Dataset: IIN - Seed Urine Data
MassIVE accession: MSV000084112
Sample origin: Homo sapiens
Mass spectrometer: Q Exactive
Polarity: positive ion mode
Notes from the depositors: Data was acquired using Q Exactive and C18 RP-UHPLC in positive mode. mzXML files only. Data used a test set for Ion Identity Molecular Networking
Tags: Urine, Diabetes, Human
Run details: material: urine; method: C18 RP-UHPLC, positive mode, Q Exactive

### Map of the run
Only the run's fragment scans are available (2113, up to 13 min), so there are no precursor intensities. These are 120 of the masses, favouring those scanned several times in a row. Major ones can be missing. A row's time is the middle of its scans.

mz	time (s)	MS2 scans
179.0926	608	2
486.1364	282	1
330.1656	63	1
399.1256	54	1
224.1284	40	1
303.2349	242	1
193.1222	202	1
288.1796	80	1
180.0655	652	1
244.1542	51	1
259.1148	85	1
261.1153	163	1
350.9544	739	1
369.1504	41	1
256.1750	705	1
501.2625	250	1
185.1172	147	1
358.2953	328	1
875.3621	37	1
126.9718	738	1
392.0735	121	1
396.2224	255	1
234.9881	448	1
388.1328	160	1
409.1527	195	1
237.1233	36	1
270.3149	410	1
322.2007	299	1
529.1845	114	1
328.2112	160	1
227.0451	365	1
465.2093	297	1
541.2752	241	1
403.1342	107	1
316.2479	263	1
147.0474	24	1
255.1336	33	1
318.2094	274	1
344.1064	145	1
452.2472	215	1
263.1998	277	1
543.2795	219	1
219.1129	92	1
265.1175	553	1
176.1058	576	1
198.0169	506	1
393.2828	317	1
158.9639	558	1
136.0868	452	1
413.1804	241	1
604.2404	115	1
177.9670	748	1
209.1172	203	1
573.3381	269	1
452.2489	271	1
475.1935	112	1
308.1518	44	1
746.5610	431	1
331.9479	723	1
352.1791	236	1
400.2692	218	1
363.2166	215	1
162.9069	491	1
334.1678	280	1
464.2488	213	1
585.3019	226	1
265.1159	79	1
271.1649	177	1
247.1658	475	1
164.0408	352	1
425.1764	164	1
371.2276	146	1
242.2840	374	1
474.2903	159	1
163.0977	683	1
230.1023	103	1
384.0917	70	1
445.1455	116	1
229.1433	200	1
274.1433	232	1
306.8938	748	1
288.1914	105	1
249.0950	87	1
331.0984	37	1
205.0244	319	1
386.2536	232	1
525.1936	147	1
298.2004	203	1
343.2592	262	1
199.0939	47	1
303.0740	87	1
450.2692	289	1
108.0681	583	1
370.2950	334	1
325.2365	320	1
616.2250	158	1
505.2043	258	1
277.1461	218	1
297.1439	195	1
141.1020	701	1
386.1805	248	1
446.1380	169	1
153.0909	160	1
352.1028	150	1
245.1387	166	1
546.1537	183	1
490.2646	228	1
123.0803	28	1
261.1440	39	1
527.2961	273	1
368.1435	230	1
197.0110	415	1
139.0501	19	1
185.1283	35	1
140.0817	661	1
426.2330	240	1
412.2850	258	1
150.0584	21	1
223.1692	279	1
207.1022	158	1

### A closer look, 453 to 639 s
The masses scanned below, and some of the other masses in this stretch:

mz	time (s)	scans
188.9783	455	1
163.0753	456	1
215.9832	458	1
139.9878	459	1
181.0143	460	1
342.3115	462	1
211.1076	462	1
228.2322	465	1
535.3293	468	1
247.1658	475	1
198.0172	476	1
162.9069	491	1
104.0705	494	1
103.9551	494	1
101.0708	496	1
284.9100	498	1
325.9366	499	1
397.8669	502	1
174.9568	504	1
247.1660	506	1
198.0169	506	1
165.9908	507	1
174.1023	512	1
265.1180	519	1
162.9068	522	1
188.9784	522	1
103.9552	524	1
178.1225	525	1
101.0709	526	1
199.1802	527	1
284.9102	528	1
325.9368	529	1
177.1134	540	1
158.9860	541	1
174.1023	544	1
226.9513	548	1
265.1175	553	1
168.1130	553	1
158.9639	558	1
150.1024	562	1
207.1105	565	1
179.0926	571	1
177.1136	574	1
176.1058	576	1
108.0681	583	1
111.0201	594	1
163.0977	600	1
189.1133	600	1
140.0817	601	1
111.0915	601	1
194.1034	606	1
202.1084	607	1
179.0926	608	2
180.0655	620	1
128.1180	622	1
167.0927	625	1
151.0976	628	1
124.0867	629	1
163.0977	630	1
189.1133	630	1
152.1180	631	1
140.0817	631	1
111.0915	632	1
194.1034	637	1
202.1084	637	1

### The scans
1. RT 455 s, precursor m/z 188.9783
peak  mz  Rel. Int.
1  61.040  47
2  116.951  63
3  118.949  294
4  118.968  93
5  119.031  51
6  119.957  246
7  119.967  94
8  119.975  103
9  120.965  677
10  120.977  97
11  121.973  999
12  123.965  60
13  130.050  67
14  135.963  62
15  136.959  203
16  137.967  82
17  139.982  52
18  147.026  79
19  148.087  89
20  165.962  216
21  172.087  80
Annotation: Reads as inorganic or metal-containing ion.

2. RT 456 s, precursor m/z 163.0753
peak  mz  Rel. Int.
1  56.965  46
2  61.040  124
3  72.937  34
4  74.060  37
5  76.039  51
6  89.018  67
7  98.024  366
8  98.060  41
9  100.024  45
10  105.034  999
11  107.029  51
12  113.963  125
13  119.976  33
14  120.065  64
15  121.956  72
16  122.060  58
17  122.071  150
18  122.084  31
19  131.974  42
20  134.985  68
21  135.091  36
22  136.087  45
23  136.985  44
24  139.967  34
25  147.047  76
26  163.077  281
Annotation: Ion C10H11O2+, likely [M+H]+ of C10H10O2; structure open.
Fragment ions:
163.077 C10H11O2+ precursor
105.034 C7H5O+ loss of C3H6O
Chance of each structure for C10H10O2 [M+H]+:
19% 3-methyl-2,4-benzodioxepine, CC1OC=c2ccccc2=CO1
16% Benzoylacetone, CC(=O)CC(=O)c1ccccc1
14% Allyl benzoate, C=CCOC(=O)c1ccccc1
51% none of these

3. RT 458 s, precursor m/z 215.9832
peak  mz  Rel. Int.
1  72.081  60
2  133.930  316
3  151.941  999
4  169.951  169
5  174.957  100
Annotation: Reads as inorganic or metal-containing ion.

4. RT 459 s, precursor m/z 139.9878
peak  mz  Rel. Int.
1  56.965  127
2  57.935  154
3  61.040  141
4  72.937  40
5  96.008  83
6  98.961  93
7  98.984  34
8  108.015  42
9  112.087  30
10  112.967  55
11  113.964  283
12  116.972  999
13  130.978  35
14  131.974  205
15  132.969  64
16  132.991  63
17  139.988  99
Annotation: Reads as inorganic or metal-containing ion.

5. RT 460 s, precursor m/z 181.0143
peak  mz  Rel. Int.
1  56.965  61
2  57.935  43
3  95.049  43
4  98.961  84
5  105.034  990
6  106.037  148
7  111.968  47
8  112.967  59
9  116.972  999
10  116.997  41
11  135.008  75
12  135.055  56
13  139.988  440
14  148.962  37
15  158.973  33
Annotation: Reads as inorganic or metal-containing ion.

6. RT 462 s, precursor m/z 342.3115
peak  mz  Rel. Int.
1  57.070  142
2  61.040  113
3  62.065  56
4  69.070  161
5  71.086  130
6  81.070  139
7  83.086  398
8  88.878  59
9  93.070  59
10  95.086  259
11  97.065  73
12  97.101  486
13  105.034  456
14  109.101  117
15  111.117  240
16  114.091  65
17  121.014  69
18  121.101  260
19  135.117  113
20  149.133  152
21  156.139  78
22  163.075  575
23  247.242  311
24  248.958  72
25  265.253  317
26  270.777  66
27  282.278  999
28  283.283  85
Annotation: Formula candidates: C19H40N3O2+, score 0.53. If right, neutral C19H39N3O2, [M+H]+. Under C19H40N3O2+: fragments: 282.278 C18H36NO+, 265.253 C18H33O+, 247.242 C18H31+, 163.075 C10H11O2+, 156.139 C9H18NO+, 149.133 C11H17+, 135.117 C10H15+, 121.101 C9H13+, 114.091 C6H12NO+, 111.117 C8H15+, 109.101 C8H13+, 105.034 C7H5O+, 97.101 C7H13+, 97.065 C6H9O+, 95.086 C7H11+, 93.070 C7H9+, 83.086 C6H11+, 81.070 C6H9+, 71.086 C5H11+, 69.070 C5H9+, 57.070 C4H9+.

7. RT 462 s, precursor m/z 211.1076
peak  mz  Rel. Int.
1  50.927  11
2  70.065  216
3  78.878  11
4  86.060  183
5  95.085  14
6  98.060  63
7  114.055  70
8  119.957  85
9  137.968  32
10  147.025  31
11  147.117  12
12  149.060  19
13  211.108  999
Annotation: Tentatively Cyclic-Pro-hyp, O=C1C2CC(O)CN2C(=O)C2CCCN12 or a related isomer (C10H14N2O3, [M+H]+). Class: Carboxylic acids and derivatives.
Fragment ions:
211.108 C10H15N2O3+ precursor
149.060 C9H9O2+ loss of CH6N2O
114.055 C5H8NO2+ loss of C5H7NO
98.060 C5H8NO+
95.085 C7H11+
86.060 C4H8NO+
70.065 C4H8N+

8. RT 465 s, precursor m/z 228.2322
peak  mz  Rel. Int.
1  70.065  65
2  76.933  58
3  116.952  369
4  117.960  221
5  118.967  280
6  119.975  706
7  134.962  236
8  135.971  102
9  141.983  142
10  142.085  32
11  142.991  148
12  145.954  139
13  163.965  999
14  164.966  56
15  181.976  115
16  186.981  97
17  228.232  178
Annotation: Reads as inorganic or metal-containing ion.

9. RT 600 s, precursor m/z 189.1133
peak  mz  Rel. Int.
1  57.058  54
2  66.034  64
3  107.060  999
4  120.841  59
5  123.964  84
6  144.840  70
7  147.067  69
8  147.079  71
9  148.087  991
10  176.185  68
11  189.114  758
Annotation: The ion is C10H13N4+.
Fragment ions:
189.114 C10H13N4+ precursor
148.087 C8H10N3+ loss of C2H3N
147.067 C7H7N4+ loss of C3H6
107.060 C6H7N2+ loss of C4H6N2
66.034 C4H4N+

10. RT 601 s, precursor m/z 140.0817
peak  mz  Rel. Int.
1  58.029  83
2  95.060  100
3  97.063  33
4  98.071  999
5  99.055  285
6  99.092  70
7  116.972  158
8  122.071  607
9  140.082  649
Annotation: The ion is C6H10N3O+.
Fragment ions:
140.082 C6H10N3O+ precursor
122.071 C6H8N3+ loss of H2O
99.055 C4H7N2O+ loss of C2H3N
98.071 C4H8N3+ loss of C2H2O
95.060 C5H7N2+ loss of CH3NO
58.029 C2H4NO+ loss of C4H6N2

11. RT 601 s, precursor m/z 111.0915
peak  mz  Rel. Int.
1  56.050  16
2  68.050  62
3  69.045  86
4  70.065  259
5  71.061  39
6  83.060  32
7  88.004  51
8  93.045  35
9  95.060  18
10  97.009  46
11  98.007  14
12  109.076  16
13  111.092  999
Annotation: The ion is C6H11N2+.
Fragment ions:
111.092 C6H11N2+ precursor
95.060 C5H7N2+ loss of CH4
83.060 C4H7N2+ loss of C2H4
71.061 C3H7N2+ loss of C3H4
70.065 C4H8N+ loss of C2H3N
69.045 C3H5N2+ loss of C3H6
68.050 C4H6N+ loss of C2H5N
56.050 C3H6N+ loss of C3H5N

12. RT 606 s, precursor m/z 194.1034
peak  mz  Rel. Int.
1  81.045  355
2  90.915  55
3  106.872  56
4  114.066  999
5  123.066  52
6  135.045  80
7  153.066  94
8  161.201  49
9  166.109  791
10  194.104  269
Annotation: The ion is C8H12N5O+.
Fragment ions:
194.104 C8H12N5O+ precursor
166.109 C7H12N5+ loss of CO
114.066 C4H8N3O+ loss of C4H4N2
81.045 C4H5N2+

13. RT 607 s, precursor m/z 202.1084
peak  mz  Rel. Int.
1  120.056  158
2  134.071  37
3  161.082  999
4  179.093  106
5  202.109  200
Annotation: The ion is C10H12N5+.
Fragment ions:
202.109 C10H12N5+ precursor
161.082 C8H9N4+ loss of C2H3N
120.056 C6H6N3+ loss of C4H6N2

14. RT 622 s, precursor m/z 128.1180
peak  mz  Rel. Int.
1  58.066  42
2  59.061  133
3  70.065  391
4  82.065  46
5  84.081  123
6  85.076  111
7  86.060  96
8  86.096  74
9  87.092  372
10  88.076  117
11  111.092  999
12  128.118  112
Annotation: The ion is C6H14N3+.
Fragment ions:
128.118 C6H14N3+ precursor
111.092 C6H11N2+ loss of NH3
87.092 C4H11N2+ loss of C2H3N
86.096 C5H12N+ loss of CH2N2
85.076 C4H9N2+ loss of C2H5N
84.081 C5H10N+ loss of CH4N2
82.065 C5H8N+ loss of CH6N2
70.065 C4H8N+ loss of C2H6N2
59.061 C2H7N2+ loss of C4H7N
58.066 C3H8N+ loss of C3H6N2

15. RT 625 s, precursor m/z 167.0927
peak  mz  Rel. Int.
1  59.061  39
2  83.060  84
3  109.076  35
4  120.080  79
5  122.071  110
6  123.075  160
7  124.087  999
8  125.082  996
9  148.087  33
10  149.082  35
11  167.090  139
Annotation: The ion is C7H11N4O+.
Fragment ions:
125.082 C5H9N4+ loss of C2H2O
124.087 C6H10N3+ loss of HNCO
122.071 C6H8N3+ loss of CH3NO
83.060 C4H7N2+ loss of C3H4N2O

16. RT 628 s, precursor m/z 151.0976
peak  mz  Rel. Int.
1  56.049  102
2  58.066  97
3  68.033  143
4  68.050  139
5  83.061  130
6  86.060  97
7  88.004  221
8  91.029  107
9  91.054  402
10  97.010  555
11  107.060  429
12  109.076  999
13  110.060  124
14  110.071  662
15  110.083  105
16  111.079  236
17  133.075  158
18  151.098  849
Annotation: The ion is C7H11N4+.
Fragment ions:
151.098 C7H11N4+ precursor
110.071 C5H8N3+ loss of C2H3N
110.060 C4H6N4+•
109.076 C6H9N2+ loss of CH2N2
107.060 C6H7N2+ loss of CH4N2
91.029 C5H3N2+ loss of C2H8N2
83.061 C4H7N2+ loss of C3H4N2
68.050 C4H6N+ loss of C3H5N3
58.066 C3H8N+ loss of C4H3N3
56.049 C3H6N+ loss of C4H5N3

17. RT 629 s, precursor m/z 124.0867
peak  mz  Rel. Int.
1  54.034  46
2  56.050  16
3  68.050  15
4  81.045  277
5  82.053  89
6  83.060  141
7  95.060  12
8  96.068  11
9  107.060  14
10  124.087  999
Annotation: The ion is C6H10N3+.
Fragment ions:
124.087 C6H10N3+ precursor
107.060 C6H7N2+ loss of NH3
95.060 C5H7N2+ loss of CH3N
83.060 C4H7N2+ loss of C2H3N
81.045 C4H5N2+ loss of C2H5N
68.050 C4H6N+ loss of C2H4N2
56.050 C3H6N+ loss of C3H4N2
54.034 C3H4N+ loss of C3H6N2

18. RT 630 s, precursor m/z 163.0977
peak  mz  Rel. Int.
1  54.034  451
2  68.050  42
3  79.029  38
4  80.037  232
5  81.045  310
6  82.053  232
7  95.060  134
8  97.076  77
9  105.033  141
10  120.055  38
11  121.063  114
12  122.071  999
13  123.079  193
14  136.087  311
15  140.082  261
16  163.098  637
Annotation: The ion is C8H11N4+.
Fragment ions:
163.098 C8H11N4+ precursor
136.087 C7H10N3+ loss of HCN
123.079 C6H9N3+•
122.071 C6H8N3+ loss of C2H3N
121.063 C6H7N3+•
97.076 C5H9N2+ loss of C3H2N2
95.060 C5H7N2+ loss of C3H4N2
81.045 C4H5N2+ loss of C4H6N2
80.037 C4H4N2+•
68.050 C4H6N+ loss of C4H5N3
54.034 C3H4N+

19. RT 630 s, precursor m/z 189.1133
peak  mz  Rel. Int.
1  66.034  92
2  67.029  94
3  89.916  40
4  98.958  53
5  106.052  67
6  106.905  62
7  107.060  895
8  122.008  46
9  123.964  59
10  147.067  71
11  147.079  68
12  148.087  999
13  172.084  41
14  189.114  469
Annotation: The ion is C10H13N4+.
Fragment ions:
189.114 C10H13N4+ precursor
148.087 C8H10N3+ loss of C2H3N
147.067 C7H7N4+ loss of C3H6
107.060 C6H7N2+ loss of C4H6N2
67.029 C3H3N2+
66.034 C4H4N+

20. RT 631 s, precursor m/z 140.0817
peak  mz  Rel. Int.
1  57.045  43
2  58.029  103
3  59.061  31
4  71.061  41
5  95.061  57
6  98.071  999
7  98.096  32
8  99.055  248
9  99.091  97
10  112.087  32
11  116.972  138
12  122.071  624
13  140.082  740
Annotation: The ion is C6H10N3O+.
Fragment ions:
140.082 C6H10N3O+ precursor
122.071 C6H8N3+ loss of H2O
99.055 C4H7N2O+ loss of C2H3N
98.071 C4H8N3+ loss of C2H2O
95.061 C5H7N2+ loss of CH3NO
71.061 C3H7N2+ loss of C3H3NO
58.029 C2H4NO+ loss of C4H6N2
57.045 C2H5N2+ loss of C4H5NO

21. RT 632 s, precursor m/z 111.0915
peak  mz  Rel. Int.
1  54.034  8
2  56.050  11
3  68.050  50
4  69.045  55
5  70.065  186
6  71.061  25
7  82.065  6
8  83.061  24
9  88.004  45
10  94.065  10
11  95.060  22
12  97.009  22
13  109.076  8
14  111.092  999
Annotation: The ion is C6H11N2+.
Fragment ions:
111.092 C6H11N2+ precursor
95.060 C5H7N2+ loss of CH4
94.065 C6H8N+ loss of NH3
83.061 C4H7N2+ loss of C2H4
71.061 C3H7N2+ loss of C3H4
70.065 C4H8N+ loss of C2H3N
69.045 C3H5N2+ loss of C3H6
68.050 C4H6N+ loss of C2H5N
56.050 C3H6N+ loss of C3H5N
54.034 C3H4N+ loss of C3H7N

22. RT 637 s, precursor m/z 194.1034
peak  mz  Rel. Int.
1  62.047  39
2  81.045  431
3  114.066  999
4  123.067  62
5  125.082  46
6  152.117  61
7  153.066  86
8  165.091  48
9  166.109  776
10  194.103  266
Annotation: The ion is C8H12N5O+.
Fragment ions:
194.103 C8H12N5O+ precursor
166.109 C7H12N5+ loss of CO
125.082 C5H9N4+ loss of C3H3NO
123.067 C5H7N4+ loss of C3H5NO
114.066 C4H8N3O+ loss of C4H4N2
81.045 C4H5N2+

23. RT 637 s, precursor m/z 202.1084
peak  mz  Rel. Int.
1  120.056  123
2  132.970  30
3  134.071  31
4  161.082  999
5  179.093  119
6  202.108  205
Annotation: The ion is C10H12N5+.
Fragment ions:
202.108 C10H12N5+ precursor
161.082 C8H9N4+ loss of C2H3N
120.056 C6H6N3+ loss of C4H6N2

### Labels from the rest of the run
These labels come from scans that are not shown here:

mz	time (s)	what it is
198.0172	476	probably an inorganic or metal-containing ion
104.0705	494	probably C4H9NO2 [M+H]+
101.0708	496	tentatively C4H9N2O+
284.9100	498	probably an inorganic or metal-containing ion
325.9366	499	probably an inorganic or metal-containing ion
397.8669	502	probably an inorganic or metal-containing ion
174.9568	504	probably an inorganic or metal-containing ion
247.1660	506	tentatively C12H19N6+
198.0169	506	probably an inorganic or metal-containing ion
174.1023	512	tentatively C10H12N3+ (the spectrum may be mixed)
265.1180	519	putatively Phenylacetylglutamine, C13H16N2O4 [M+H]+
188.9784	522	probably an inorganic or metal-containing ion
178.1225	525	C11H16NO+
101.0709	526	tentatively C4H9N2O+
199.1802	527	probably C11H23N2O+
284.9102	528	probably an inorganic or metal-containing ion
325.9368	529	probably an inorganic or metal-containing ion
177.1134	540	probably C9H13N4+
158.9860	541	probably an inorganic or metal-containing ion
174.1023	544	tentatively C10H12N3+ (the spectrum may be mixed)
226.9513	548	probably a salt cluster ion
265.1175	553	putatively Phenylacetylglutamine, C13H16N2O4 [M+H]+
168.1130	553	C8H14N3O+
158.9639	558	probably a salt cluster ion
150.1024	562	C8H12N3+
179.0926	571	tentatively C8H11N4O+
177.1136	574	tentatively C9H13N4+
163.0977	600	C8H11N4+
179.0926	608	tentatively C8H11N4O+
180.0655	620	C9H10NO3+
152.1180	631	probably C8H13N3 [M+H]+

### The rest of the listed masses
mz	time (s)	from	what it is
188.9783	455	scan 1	probably an inorganic or metal-containing ion
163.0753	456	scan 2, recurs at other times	probably C10H10O2 [M+H]+ (perhaps background, or a peak's tail)
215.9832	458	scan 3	probably an inorganic or metal-containing ion
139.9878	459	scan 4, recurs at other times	probably an inorganic or metal-containing ion (perhaps background, or a peak's tail)
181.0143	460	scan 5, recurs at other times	probably an inorganic or metal-containing ion (perhaps background, or a peak's tail)
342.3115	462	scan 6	unassigned
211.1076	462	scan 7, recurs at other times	tentatively Cyclic-Pro-hyp or an isomer, C10H14N2O3 [M+H]+ (perhaps background, or a peak's tail)
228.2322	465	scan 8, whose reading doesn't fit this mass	unassigned
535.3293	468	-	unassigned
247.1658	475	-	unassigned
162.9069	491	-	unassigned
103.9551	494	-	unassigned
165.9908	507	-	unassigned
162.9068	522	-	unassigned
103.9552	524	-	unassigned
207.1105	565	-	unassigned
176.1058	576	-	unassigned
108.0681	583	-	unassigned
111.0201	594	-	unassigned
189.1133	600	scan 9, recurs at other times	C10H13N4+ (perhaps background, or a peak's tail)
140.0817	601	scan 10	C6H10N3O+
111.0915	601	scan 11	C6H11N2+
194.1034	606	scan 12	C8H12N5O+
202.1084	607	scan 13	C10H12N5+
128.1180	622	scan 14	C6H14N3+
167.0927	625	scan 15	C7H11N4O+
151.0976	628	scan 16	C7H11N4+
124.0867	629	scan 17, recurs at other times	C6H10N3+ (perhaps background, or a peak's tail)
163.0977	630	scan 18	C8H11N4+
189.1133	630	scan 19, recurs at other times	C10H13N4+ (perhaps background, or a peak's tail)
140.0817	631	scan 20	C6H10N3O+
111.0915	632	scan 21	C6H11N2+
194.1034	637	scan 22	C8H12N5O+
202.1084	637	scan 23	C10H12N5+